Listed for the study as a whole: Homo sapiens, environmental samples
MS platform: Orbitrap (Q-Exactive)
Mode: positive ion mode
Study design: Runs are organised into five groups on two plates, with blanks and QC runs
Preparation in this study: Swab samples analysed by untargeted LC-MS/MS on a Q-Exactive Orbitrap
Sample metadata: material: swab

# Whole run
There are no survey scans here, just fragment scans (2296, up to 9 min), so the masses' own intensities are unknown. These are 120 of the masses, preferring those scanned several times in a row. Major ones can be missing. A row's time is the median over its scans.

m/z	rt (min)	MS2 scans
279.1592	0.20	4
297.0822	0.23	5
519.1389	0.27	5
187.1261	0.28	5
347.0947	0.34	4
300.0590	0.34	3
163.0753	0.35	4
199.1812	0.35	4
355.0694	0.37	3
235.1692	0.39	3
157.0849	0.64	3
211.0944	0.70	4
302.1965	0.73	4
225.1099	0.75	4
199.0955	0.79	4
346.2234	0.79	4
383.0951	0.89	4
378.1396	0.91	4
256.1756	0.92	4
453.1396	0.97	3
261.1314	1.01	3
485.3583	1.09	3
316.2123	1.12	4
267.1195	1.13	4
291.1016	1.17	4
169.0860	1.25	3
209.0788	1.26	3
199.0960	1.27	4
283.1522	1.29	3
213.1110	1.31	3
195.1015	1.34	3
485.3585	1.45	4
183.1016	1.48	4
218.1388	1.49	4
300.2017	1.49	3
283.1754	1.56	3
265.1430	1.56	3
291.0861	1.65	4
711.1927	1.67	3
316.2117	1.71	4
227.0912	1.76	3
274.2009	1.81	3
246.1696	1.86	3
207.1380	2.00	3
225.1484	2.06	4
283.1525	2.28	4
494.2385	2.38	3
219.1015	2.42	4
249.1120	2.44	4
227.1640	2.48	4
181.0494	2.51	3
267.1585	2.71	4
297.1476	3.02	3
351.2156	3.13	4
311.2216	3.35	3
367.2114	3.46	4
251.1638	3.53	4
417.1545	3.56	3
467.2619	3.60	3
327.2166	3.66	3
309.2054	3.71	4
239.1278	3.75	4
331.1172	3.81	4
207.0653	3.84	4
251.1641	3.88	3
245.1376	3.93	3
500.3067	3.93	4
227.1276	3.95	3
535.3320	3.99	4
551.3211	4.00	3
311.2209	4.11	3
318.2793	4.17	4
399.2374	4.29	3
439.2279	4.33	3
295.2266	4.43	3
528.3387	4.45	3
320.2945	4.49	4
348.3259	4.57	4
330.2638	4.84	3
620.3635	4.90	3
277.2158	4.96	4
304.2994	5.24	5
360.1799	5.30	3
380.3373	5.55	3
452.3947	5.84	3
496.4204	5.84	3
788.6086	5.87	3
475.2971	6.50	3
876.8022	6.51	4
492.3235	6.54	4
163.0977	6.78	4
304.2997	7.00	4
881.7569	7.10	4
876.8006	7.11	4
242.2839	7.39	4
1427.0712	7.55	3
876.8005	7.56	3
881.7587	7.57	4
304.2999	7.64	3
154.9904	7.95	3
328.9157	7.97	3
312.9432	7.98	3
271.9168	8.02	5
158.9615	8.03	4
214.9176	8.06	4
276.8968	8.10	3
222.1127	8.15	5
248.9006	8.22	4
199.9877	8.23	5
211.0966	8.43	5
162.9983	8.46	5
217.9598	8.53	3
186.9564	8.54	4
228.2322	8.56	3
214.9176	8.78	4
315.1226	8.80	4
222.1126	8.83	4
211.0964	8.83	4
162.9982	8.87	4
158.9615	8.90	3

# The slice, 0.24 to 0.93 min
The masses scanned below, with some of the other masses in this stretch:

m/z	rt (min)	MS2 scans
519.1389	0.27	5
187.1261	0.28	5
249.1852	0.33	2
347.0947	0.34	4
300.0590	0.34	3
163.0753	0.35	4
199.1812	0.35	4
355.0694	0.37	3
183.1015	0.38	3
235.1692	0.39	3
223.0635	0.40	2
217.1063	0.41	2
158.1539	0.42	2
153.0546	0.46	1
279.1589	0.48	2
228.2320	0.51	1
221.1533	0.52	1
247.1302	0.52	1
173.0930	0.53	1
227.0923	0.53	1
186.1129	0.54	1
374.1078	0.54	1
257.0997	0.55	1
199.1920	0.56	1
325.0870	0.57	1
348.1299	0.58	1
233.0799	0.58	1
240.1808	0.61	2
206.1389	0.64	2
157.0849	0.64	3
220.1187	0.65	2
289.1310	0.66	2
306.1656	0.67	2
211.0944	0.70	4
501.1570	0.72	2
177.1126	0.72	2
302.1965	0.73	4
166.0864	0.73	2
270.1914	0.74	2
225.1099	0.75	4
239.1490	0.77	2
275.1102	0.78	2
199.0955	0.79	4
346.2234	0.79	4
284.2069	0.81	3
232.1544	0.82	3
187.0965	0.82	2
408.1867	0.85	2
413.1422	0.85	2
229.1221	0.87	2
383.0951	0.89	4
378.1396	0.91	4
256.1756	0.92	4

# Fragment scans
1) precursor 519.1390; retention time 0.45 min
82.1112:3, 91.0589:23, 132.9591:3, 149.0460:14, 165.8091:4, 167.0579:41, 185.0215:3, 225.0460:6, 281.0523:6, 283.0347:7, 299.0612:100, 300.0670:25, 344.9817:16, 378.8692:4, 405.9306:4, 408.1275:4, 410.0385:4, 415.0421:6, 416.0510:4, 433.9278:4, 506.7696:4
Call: Likely siloxane background ion. (p = 0.95)

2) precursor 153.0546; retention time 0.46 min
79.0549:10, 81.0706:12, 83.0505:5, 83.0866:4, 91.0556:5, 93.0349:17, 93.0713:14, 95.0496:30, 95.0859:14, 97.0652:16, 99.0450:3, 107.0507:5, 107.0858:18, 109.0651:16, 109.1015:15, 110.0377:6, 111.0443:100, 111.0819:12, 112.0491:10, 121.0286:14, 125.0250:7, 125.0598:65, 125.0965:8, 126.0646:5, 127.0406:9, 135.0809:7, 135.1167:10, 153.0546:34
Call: C8H9O3+; most likely C8H8O3 as [M+H]+. No structure assigned. (p = 0.75).
Peak formulas, by exact mass: 153.0546 = precursor; 125.0598 = C7H9O2+ loss of CO; 121.0286 = C7H5O2+ loss of CH4O; 111.0443 = C6H7O2+ loss of C2H2O; 109.0651 = C7H9O+ loss of CO2; 97.0652 = C6H9O+ loss of C2O2; 95.0496 = C6H7O+ loss of C2H2O2; 81.0706 = C6H9+ loss of C2O3; 79.0549 = C6H7+ loss of C2H2O3

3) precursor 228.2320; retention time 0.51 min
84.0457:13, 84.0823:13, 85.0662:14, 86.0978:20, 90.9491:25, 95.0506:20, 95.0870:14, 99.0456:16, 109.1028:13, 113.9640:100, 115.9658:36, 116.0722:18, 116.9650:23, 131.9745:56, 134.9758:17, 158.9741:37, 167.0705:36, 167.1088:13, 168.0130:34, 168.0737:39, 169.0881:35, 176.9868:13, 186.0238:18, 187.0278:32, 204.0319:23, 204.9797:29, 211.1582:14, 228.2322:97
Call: Ion formula probably C14H30NO+. This scan alone may not settle the call. Much of the strong signal is not assigned to this ion.

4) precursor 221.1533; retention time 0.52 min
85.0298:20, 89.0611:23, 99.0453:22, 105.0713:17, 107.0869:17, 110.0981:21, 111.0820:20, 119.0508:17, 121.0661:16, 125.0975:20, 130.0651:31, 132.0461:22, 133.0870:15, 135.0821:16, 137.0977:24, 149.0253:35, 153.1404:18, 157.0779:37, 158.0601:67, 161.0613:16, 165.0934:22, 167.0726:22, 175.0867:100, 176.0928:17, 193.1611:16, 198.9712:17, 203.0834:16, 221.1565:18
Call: Unknown.

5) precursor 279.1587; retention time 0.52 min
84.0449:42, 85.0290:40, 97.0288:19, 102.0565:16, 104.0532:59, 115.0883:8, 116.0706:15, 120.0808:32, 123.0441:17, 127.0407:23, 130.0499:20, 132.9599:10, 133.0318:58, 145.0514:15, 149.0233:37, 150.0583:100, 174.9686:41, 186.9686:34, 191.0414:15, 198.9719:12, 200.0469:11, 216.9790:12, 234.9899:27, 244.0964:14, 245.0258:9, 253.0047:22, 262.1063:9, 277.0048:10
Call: Fragments with one fitting formula: 120.0808 C8H10N+, 116.0706 C5H10NO2+, 97.0288 C5H5O2+, 85.0290 C4H5O2+, 84.0449 C4H6NO+. Possible markers: 120.0808 (phenylalanine immonium), 84.0449 (glutamate or glutamine fragment).

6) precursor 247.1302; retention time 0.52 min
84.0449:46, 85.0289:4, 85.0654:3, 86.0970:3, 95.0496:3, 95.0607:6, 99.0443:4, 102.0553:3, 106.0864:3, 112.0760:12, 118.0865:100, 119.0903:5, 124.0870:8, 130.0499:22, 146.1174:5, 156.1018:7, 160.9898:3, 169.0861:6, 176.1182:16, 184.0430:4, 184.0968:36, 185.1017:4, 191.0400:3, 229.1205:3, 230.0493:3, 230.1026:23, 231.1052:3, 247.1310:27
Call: Ion formula probably C10H19N2O5+. This scan alone may not settle the call. (p = 0.73).
Peak formulas, by exact mass: 247.1310 = precursor; 230.1026 = C10H16NO5+ loss of NH3; 184.0968 = C9H14NO3+ loss of CH5NO2; 169.0861 = C9H13O3+ loss of CH6N2O2; 156.1018 = C8H14NO2+ loss of C2H5NO3; 146.1174 = C7H16NO2+ loss of C3H3NO3; 130.0499 = C5H8NO3+ loss of C5H11NO2; 118.0865 = C5H12NO2+ loss of C5H7NO3; 112.0760 = C6H10NO+ loss of C4H9NO4; 95.0607 = C5H7N2+ loss of C5H12O5; 84.0449 = C4H6NO+ loss of C6H13NO4

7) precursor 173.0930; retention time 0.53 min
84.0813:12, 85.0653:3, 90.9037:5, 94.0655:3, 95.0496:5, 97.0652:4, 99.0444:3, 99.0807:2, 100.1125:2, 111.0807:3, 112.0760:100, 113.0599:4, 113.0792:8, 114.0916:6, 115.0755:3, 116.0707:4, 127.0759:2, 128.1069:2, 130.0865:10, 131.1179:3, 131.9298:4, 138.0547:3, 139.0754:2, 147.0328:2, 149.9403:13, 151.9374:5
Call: C7H13N2O3+; most likely C7H12N2O3 as [M+H]+. No structure assigned. (p = 0.87).
Peak formulas, by exact mass: 130.0865 = C6H12NO2+ loss of HNCO; 116.0707 = C5H10NO2+ loss of C2H3NO; 114.0916 = C6H12NO+ loss of CHNO2; 113.0599 = C6H9O2+ loss of CH4N2O; 112.0760 = C6H10NO+ loss of CH3NO2; 95.0496 = C6H7O+ loss of CH6N2O2; 84.0813 = C5H10N+ loss of C2H3NO3

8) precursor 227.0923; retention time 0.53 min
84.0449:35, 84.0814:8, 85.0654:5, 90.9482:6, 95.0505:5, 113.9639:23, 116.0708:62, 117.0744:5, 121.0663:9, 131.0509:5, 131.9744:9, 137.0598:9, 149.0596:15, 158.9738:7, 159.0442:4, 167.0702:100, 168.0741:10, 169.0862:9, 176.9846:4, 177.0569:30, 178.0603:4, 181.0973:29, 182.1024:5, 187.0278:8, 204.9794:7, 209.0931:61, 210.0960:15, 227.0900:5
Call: C11H15O5+; most likely C11H14O5 as [M+H]+. No structure assigned. Much of the strong signal is not assigned to this ion.

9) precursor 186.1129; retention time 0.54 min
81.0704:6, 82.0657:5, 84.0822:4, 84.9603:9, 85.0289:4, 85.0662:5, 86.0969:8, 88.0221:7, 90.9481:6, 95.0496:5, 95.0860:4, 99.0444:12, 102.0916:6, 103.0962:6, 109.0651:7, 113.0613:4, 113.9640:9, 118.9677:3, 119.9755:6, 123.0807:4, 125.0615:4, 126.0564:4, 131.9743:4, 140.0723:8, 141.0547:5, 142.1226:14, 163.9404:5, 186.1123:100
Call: Ion formula C9H16NO3+; adduct and structure open. This scan alone may not settle the call. (p = 0.97).
Peak formulas, by exact mass: 186.1123 = precursor; 141.0547 = C7H9O3+ loss of C2H7N; 123.0807 = C8H11O+ loss of CH5NO2; 109.0651 = C7H9O+ loss of C2H7NO2; 99.0444 = C5H7O2+ loss of C4H9NO; 95.0860 = C7H11+ loss of C2H5NO3; 95.0496 = C6H7O+ loss of C3H9NO2; 85.0289 = C4H5O2+ loss of C5H11NO; 81.0704 = C6H9+ loss of C3H7NO3

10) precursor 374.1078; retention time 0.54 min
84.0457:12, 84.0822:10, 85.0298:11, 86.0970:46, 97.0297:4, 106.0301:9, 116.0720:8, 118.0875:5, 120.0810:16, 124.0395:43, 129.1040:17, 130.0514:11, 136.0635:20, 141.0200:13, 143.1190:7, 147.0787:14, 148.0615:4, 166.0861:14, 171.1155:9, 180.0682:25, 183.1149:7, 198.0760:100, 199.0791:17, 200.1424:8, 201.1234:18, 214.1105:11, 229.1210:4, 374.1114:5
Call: Losses from the precursor: C6H8O6 to 198.0760. Fragments with one fitting formula: 124.0395 C6H6NO2+, 120.0810 C8H10N+, 86.0970 C5H12N+. Possible markers: 120.0810 (phenylalanine immonium), 86.0970 (leucine or isoleucine immonium).

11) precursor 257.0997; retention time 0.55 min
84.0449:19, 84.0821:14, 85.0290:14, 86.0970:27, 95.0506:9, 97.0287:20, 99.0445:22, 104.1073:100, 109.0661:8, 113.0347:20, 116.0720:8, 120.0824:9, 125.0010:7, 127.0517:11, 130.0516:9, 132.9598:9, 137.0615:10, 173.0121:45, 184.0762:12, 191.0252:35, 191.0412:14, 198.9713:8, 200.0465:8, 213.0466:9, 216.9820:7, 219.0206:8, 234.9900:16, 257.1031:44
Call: Fragments with one fitting formula: 113.0347 C4H5N2O2+, 104.1073 C5H14NO+, 99.0445 C5H7O2+, 86.0970 C5H12N+, 85.0290 C4H5O2+, 84.0449 C4H6NO+. Possible markers: 104.1073 (choline), 84.0449 (glutamate or glutamine fragment).

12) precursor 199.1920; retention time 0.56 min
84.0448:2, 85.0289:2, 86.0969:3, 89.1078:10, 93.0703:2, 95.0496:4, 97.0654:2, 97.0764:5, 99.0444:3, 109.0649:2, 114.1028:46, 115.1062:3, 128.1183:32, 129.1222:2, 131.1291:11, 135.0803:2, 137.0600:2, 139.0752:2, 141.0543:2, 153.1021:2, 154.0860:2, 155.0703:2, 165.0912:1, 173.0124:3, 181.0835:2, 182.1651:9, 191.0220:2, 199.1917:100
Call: C10H23N4+; most likely C10H22N4 as [M+H]+. No structure assigned. (p = 0.83).
Peak formulas, by exact mass: 199.1917 = precursor; 182.1651 = C10H20N3+ loss of NH3; 131.1291 = C5H15N4+ loss of C5H8; 128.1183 = C6H14N3+ loss of C4H9N; 114.1028 = C5H12N3+ loss of C5H11N; 97.0764 = C5H9N2+ loss of C5H14N2; 93.0703 = C7H9+; 89.1078 = C4H13N2+ loss of C6H10N2; 86.0969 = C5H12N+ loss of C5H11N3

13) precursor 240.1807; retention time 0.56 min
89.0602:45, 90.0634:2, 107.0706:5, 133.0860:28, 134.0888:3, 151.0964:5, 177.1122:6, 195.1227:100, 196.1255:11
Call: Likely 3,6,9,12-Tetraoxatetradecan-1-ol, CCOCCOCCOCCOCCO (C10H22O5, [M+NH4]+). (p = 0.73).
Ranked candidates for C10H22O5 [M+NH4]+: 3,6,9,12-Tetraoxatetradecan-1-ol, CCOCCOCCOCCOCCO, p=0.73; something else, p=0.27
Peak formulas, by exact mass: 195.1227 = C8H19O5+ loss of C2H7N; 177.1122 = C8H17O4+; 151.0964 = C6H15O4+ loss of C4H11NO; 107.0706 = C4H11O3+ loss of C6H15NO2; 89.0602 = C4H9O2+

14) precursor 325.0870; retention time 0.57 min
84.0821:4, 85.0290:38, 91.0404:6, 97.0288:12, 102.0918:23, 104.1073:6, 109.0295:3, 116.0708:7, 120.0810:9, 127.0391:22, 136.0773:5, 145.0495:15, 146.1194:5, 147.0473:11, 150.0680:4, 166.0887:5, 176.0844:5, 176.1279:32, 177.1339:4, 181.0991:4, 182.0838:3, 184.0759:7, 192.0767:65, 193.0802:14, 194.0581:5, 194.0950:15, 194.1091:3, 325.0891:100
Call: Fragments with one fitting formula: 120.0810 C8H10N+, 116.0708 C5H10NO2+, 104.1073 C5H14NO+, 102.0918 C5H12NO+, 97.0288 C5H5O2+, 85.0290 C4H5O2+.

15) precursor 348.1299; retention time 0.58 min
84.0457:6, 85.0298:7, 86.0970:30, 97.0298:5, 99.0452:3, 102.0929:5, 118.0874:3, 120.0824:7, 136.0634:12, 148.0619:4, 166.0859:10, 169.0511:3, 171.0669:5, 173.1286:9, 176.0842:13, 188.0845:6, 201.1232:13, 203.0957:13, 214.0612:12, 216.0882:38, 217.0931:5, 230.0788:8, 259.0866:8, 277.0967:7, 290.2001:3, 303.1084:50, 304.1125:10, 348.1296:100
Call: [M+H]+ of C15H17N5O5; probably Kinetin Riboside, OCC1OC(n2cnc3c(NCc4ccco4)ncnc32)C(O)C1O or a near isomer. (p = 0.87).
Ranked candidates for C15H17N5O5 [M+H]+: Kinetin Riboside, OCC1OC(n2cnc3c(NCc4ccco4)ncnc32)C(O)C1O, p=0.46; CC#Cc1nc(N)c2c(C(N)=O)cn(C3OC(CO)C(O)C3O)c2n1, p=0.06; something else, p=0.48
Peak formulas, by exact mass: 348.1296 = precursor; 303.1084 = C14H15N4O4+ loss of CH3NO; 277.0967 = C15H11N5O+•; 259.0866 = C15H9N5+•; 230.0788 = C11H10N4O2+•; 216.0882 = C10H10N5O+ loss of C5H8O4; 214.0612 = C11H8N3O2+ loss of C4H10N2O3; 176.0842 = C11H12O2+•; 171.0669 = C9H7N4+ loss of C6H11NO5; 169.0511 = C9H5N4+ loss of C6H13NO5; 166.0859 = C9H12NO2+ loss of C6H6N4O3; 148.0619 = C6H6N5+; 136.0634 = C7H8N2O+•; 118.0874 = C5H12NO2+; 99.0452 = C5H7O2+; 86.0970 = C5H12N+

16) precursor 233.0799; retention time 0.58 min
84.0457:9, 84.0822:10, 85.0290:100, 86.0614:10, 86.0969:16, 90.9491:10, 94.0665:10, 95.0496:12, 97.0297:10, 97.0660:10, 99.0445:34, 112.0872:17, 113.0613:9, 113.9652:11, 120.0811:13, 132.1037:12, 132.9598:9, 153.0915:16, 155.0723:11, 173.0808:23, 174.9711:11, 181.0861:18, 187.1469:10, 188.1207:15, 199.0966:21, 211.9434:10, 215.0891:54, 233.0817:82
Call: Fragments with one fitting formula: 99.0445 C5H7O2+, 95.0496 C6H7O+, 86.0969 C5H12N+, 85.0290 C4H5O2+. Possible markers: 86.0969 (leucine or isoleucine immonium).

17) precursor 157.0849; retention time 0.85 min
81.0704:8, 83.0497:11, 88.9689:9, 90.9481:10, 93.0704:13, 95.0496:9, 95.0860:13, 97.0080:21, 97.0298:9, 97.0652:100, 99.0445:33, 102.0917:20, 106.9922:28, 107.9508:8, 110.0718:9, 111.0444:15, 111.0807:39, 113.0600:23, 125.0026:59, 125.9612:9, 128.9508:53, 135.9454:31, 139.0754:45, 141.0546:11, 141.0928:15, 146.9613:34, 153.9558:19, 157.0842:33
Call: Losses from the precursor: H2O to 139.0754, CH2O2 to 111.0807. Fragments with one fitting formula: 113.0600 C6H9O2+, 111.0807 C7H11O+, 111.0444 C6H7O2+, 99.0445 C5H7O2+, 97.0652 C6H9O+, 95.0860 C7H11+, 95.0496 C6H7O+, 93.0704 C7H9+, 83.0497 C5H7O+, 81.0704 C6H9+.

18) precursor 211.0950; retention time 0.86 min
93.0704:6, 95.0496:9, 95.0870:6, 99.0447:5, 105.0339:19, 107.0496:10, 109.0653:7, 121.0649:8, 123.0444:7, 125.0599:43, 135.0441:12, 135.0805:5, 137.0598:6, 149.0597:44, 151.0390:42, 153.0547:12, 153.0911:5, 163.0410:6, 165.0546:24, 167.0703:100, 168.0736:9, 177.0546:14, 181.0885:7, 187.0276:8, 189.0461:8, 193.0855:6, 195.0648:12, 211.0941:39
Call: Ion formula probably C11H15O4+. This scan alone may not settle the call. (p = 0.82).
Peak formulas, by exact mass: 195.0648 = C10H11O4+ loss of CH4; 193.0855 = C11H13O3+ loss of H2O; 177.0546 = C10H9O3+; 167.0703 = C9H11O3+ loss of C2H4O; 165.0546 = C9H9O3+ loss of C2H6O; 153.0911 = C9H13O2+ loss of C2H2O2; 153.0547 = C8H9O3+ loss of C3H6O; 151.0390 = C8H7O3+ loss of C3H8O; 149.0597 = C9H9O2+ loss of C2H6O2; 137.0598 = C8H9O2+ loss of C3H6O2; 135.0805 = C9H11O+ loss of C2H4O3; 135.0441 = C8H7O2+ loss of C3H8O2; 125.0599 = C7H9O2+ loss of C4H6O2; 123.0444 = C7H7O2+ loss of C4H8O2; 121.0649 = C8H9O+ loss of C3H6O3; 109.0653 = C7H9O+ loss of C4H6O3; 107.0496 = C7H7O+ loss of C4H8O3; 105.0339 = C7H5O+ loss of C4H10O3; 99.0447 = C5H7O2+ loss of C6H8O2; 95.0496 = C6H7O+ loss of C5H8O3; 93.0704 = C7H9+ loss of C4H6O4

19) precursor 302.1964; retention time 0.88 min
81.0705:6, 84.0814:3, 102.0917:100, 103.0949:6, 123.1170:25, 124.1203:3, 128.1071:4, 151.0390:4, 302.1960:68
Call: [M+H]+ of C15H27NO5; best candidate, uncertain: CC1(C)CC(OC(=O)CCC(=O)O)CC(C)(C)N1CCO. (p = 0.66).
Ranked candidates for C15H27NO5 [M+H]+: CC1(C)CC(OC(=O)CCC(=O)O)CC(C)(C)N1CCO, p=0.66; CC1(C)CC(O)CC(C)(C)N1CCOC(=O)CCC(=O)O, p=0.05; CCON1C(C)(C)CC(OC(=O)CCC(=O)O)CC1(C)C, p=0.04; CC(O)N1C(C)(C)CC(OC(=O)CCC(=O)O)CC1(C)C, p=0.03; something else, p=0.22
Peak formulas, by exact mass: 302.1960 = precursor; 123.1170 = C9H15+ loss of C6H13NO5; 102.0917 = C5H12NO+; 81.0705 = C6H9+

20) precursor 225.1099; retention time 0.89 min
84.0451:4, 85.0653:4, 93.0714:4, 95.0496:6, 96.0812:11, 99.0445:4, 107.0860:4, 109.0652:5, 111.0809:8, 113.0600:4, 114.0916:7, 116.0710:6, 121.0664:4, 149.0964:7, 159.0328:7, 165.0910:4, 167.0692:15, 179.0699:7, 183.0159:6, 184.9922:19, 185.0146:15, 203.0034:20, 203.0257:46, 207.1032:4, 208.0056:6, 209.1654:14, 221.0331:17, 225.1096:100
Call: Ion formula probably C10H18NaO4+. Much of the strong signal is not assigned to this ion.

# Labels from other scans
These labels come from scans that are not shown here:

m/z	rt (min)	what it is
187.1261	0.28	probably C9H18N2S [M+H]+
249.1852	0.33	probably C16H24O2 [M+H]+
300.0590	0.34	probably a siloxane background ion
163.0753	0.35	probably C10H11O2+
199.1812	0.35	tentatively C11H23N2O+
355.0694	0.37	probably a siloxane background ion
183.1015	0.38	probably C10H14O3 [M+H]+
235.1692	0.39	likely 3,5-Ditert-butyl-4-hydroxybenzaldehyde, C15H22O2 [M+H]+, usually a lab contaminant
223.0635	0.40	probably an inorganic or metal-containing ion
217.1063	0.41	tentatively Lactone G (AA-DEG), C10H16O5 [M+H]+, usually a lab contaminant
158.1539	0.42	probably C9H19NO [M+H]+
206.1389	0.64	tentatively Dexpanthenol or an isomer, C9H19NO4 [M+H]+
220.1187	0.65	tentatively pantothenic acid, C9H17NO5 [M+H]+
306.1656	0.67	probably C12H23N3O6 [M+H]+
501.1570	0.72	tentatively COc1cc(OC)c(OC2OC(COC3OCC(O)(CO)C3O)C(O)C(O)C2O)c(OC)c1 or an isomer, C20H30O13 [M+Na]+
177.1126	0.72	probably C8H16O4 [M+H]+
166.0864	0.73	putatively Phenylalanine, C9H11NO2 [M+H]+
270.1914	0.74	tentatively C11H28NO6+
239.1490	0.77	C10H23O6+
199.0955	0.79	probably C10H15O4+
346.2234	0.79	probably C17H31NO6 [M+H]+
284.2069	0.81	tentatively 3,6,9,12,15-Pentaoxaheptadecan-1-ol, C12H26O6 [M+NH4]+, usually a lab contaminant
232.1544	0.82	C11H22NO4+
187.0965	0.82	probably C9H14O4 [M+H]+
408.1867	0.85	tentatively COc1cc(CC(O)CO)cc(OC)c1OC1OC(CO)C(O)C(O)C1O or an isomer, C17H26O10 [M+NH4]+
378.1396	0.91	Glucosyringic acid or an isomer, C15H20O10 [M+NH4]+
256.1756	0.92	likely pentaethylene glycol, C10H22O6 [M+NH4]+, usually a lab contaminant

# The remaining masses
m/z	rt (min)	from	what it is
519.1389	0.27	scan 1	probably a siloxane background ion
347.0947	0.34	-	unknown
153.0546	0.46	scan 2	probably C8H8O3 [M+H]+
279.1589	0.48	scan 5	unknown
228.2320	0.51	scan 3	tentatively C14H30NO+ (the spectrum may be mixed)
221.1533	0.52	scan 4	unknown
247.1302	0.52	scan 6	tentatively C10H19N2O5+
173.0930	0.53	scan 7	probably C7H12N2O3 [M+H]+
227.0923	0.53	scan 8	probably C11H14O5 [M+H]+ (the spectrum may be mixed)
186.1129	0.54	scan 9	probably C9H16NO3+
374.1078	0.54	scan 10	unknown
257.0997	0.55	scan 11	unknown
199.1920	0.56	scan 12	probably C10H22N4 [M+H]+
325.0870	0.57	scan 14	unknown
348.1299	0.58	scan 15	likely Kinetin Riboside or an isomer, C15H17N5O5 [M+H]+
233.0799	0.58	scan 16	unknown
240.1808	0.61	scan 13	likely 3,6,9,12-Tetraoxatetradecan-1-ol, C10H22O5 [M+NH4]+, usually a lab contaminant
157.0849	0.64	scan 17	unknown
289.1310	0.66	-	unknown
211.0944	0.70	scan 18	tentatively C11H15O4+
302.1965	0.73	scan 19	tentatively CC1(C)CC(OC(=O)CCC(=O)O)CC(C)(C)N1CCO, C15H27NO5 [M+H]+, usually a lab contaminant
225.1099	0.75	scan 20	tentatively C10H18NaO4+ (the spectrum may be mixed)
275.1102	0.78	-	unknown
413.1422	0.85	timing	probably [M+Na]+ of the molecule that gives 408.1867 (tentatively COc1cc(CC(O)CO)cc(OC)c1OC1OC(CO)C(O)C(O)C1O or an isomer)
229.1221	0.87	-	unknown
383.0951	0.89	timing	probably [M+Na]+ of the molecule that gives 378.1396 (Glucosyringic acid or an isomer)

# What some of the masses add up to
- At 0.85 min, 2 masses probably come from one molecule, tentatively COc1cc(CC(O)CO)cc(OC)c1OC1OC(CO)C(O)C(O)C1O or an isomer (C17H26O10): 408.1867 [M+NH4]+ and 413.1422 [M+Na]+.
- At 0.91 min, 2 masses probably come from one molecule, Glucosyringic acid or an isomer (C15H20O10): 378.1396 [M+NH4]+ and 383.0951 [M+Na]+.